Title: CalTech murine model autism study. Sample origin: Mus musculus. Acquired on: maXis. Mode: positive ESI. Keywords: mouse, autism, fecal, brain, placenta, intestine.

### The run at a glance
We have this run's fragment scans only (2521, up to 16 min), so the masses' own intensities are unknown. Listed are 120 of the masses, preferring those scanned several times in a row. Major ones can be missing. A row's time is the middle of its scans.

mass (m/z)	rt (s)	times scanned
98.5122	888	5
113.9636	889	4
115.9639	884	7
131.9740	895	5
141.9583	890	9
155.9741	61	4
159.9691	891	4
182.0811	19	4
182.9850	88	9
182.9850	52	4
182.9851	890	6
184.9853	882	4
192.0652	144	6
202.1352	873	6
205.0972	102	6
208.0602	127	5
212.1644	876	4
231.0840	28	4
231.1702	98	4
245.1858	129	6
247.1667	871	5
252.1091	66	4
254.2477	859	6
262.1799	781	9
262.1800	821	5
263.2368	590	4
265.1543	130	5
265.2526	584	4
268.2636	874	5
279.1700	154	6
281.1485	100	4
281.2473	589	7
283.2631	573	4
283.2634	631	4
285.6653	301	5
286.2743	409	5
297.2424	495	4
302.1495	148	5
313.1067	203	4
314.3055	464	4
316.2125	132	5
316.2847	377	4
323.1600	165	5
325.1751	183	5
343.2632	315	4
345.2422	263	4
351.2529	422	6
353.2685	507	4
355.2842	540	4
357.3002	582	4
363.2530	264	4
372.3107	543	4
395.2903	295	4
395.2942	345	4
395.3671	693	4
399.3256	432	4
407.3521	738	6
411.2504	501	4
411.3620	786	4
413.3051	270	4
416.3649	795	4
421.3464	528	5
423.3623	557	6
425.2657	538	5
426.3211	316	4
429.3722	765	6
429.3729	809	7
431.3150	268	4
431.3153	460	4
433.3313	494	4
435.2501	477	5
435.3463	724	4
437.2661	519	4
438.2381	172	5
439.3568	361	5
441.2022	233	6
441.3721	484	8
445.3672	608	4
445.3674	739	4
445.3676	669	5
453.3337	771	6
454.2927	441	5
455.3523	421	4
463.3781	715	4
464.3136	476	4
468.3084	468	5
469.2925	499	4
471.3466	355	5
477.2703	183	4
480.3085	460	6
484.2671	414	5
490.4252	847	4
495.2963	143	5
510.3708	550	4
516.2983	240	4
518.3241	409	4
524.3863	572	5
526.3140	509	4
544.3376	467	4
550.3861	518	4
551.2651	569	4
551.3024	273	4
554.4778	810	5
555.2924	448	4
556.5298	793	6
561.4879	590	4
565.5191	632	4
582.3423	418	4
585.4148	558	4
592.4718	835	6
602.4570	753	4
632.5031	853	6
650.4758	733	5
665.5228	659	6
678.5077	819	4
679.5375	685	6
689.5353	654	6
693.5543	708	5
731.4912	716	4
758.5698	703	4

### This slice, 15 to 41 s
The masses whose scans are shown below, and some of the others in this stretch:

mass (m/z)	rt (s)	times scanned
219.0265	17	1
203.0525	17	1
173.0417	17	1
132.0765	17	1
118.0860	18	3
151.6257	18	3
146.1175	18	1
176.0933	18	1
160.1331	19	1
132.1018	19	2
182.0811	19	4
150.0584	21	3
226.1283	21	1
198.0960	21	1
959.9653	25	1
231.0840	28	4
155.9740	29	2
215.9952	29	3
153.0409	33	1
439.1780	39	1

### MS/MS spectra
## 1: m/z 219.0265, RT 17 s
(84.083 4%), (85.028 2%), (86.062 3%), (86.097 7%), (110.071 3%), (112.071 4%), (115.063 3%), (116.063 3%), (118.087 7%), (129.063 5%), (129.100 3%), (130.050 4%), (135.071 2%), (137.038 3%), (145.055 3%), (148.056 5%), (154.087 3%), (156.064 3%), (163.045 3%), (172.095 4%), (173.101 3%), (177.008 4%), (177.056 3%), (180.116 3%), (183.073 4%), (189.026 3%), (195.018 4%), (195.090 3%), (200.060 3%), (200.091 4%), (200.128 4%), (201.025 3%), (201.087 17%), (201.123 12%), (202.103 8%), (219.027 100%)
Reads as inorganic or metal-containing ion. This scan alone may not settle the call.

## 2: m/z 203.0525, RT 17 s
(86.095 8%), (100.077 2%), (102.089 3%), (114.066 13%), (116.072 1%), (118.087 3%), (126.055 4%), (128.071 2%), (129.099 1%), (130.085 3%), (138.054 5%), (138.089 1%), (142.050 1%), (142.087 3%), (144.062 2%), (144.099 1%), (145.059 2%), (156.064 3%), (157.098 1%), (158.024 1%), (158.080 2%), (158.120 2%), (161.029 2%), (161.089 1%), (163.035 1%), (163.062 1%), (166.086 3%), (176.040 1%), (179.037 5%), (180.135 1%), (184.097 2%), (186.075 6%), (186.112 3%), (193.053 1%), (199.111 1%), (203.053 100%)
Low-mass fragments fit 126.055 C6H8NO2+. No confident formula. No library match.

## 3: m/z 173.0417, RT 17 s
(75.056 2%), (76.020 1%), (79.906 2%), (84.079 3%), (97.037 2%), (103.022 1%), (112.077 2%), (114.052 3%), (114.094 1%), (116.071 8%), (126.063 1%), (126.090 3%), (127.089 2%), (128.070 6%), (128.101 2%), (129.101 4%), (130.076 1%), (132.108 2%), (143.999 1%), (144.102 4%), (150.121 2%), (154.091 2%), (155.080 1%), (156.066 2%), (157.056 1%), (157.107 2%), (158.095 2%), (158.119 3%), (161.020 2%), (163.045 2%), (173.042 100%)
No confident formula. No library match.

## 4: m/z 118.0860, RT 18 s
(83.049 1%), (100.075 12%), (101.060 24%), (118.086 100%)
Ion formula C5H12NO2+; adduct and structure open.
Fragment ions:
  118.086 precursor
  101.060 C5H9O2+ loss of NH3
  100.075 C5H10NO+ loss of H2O
  83.049 C5H7O+ loss of H2O + NH3

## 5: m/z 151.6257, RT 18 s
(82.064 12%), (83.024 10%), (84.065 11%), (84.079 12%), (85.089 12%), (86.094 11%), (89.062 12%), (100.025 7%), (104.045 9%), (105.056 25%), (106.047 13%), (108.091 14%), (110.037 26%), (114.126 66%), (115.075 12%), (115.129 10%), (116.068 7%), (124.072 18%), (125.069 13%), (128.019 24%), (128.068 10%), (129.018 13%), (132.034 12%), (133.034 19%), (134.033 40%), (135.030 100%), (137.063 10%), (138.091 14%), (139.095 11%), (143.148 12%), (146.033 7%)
No confident formula. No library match.

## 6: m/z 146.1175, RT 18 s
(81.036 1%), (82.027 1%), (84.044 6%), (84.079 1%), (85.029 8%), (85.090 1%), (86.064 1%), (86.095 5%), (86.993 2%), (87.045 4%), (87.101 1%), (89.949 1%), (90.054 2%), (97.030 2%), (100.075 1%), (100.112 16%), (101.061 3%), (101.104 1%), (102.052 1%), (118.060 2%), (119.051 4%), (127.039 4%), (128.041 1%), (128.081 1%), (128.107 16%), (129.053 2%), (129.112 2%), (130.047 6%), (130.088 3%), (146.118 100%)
Ion formula C7H16NO2+; adduct and structure open. Likely class: Carboxylic acids and derivatives. This scan alone may not settle the call.
Fragment ions:
  146.118 precursor
  128.107 C7H14NO+ loss of H2O
  100.112 C6H14N+ loss of CH2O2
  100.075 C5H10NO+ loss of C2H6O
  90.054 C3H8NO2+ loss of C4H8
  87.045 C4H7O2+ loss of C3H9N
  84.044 C4H6NO+

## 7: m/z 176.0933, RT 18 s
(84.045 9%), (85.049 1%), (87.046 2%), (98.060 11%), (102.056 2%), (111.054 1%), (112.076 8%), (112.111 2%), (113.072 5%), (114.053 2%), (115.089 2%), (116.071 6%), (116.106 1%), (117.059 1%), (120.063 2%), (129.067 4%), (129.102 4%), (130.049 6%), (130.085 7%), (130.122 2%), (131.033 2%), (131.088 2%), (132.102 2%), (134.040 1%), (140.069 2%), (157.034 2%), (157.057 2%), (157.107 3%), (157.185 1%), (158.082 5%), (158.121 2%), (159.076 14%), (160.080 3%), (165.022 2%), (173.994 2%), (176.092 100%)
Losses from the precursor: H2O to 158.082, CH2O2 + H2O to 112.076. Low-mass fragments fit 132.102 C6H14NO2+, 116.071 C5H10NO2+, 111.054 C5H7N2O+, 98.060 C5H8NO+, 84.045 C4H6NO+. Often a marker: 84.045 (glutamate or glutamine fragment); isomers are possible. No confident formula. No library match.

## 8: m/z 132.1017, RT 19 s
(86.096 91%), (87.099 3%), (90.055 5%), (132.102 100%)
Ion C6H14NO2+, likely [M+H]+ of C6H13NO2; structure open. Likely class: Carboxylic acids and derivatives.
Chance of each structure for C6H13NO2 [M+H]+:
  2-(propylamino)propanoic acid, CCCNC(C)C(=O)O 0.08
  Leucine, CC(C)CC(N)C(=O)O 0.08
  none of these 0.84
Fragment ions:
  132.102 precursor
  90.055 C3H8NO2+ loss of C3H6
  86.096 C5H12N+ loss of CH2O2

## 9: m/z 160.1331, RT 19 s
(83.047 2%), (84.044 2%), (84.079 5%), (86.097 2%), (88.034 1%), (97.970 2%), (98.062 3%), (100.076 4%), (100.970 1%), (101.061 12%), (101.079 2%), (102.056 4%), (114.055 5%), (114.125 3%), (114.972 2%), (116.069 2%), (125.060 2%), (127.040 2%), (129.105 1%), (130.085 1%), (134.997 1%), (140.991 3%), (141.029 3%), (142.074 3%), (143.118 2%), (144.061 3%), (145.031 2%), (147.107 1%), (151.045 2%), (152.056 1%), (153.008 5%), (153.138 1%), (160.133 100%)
Ion formula C8H18NO2+; adduct and structure open.

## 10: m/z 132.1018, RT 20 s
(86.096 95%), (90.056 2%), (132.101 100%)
Ion C6H14NO2+, likely [M+H]+ of C6H13NO2; structure open. Likely class: Carboxylic acids and derivatives.
Chance of each structure for C6H13NO2 [M+H]+:
  2-(propylamino)propanoic acid, CCCNC(C)C(=O)O 0.08
  Leucine, CC(C)CC(N)C(=O)O 0.08
  none of these 0.84
Fragment ions:
  132.101 precursor
  86.096 C5H12N+ loss of CH2O2

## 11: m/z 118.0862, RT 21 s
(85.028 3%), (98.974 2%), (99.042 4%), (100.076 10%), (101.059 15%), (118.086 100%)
Ion formula C5H12NO2+; adduct and structure open.
Fragment ions:
  118.086 precursor
  101.059 C5H9O2+ loss of NH3
  100.076 C5H10NO+ loss of H2O

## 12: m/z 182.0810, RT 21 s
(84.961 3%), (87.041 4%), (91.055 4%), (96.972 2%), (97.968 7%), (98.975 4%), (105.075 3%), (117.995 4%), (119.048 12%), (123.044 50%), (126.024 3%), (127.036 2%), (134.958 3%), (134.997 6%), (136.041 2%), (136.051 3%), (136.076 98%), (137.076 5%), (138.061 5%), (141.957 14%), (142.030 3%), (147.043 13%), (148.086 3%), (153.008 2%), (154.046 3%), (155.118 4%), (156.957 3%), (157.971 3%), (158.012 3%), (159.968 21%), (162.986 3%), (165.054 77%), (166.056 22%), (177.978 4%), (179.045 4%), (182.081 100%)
Tyrosine, NC(Cc1ccc(O)cc1)C(=O)O; C9H11NO3, [M+H]+. No standard was run. Likely class: Carboxylic acids and derivatives. This scan alone may not settle the call.
Chance of each structure for C9H11NO3 [M+H]+:
  Tyrosine, NC(Cc1ccc(O)cc1)C(=O)O 0.91
  none of these 0.09
Fragment ions:
  182.081 precursor
  165.054 C9H9O3+ loss of NH3
  147.043 C9H7O2+ loss of H2O + NH3
  136.076 C8H10NO+ tyrosine immonium
  123.044 C7H7O2+ loss of C2H5NO

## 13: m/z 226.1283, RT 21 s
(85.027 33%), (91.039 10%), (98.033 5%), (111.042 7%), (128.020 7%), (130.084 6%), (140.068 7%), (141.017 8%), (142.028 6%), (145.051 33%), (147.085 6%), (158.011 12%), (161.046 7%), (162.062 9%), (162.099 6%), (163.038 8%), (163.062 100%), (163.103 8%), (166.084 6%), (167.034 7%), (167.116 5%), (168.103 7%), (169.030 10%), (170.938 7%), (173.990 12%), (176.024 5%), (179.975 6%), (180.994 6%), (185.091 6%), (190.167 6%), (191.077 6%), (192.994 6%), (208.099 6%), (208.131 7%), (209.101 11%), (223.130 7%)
Ion C8H20NO6+, likely [M+NH4]+ of C8H16O6; structure open.

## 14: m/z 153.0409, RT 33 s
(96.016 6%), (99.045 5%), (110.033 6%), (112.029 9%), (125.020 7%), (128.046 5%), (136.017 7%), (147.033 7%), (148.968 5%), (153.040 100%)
Ion formula probably C5H5N4O2+.

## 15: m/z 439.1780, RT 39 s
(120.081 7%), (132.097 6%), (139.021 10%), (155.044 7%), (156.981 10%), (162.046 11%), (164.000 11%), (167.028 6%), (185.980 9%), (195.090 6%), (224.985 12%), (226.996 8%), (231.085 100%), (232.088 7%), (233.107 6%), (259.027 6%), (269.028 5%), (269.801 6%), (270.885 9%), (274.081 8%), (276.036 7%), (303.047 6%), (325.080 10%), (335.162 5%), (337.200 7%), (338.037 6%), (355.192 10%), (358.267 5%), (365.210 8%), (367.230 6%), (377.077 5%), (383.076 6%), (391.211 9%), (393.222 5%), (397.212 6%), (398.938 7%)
Ion formula probably C16H32NaO12+. This ion alone may not settle the call.
Fragment ions:
  231.085 C10H15O6+

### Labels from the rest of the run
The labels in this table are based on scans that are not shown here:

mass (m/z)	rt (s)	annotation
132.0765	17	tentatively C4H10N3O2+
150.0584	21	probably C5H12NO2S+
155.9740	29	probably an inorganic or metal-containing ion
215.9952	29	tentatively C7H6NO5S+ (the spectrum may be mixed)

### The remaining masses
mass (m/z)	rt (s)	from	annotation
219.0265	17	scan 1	probably an inorganic or metal-containing ion
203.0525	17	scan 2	no label
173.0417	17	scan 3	no label
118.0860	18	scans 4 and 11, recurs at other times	C5H12NO2+ (perhaps background, or a peak's tail)
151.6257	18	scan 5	no label
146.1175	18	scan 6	probably C7H16NO2+
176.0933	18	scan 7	no label
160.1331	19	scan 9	probably C8H18NO2+
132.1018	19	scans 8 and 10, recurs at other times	probably C6H13NO2 [M+H]+ (perhaps background, or a peak's tail)
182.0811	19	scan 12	likely Tyrosine, C9H11NO3 [M+H]+
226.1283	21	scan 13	probably C8H16O6 [M+NH4]+
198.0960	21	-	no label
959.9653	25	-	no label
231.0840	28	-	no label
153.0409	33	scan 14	tentatively C5H5N4O2+
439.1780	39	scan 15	tentatively C16H32NaO12+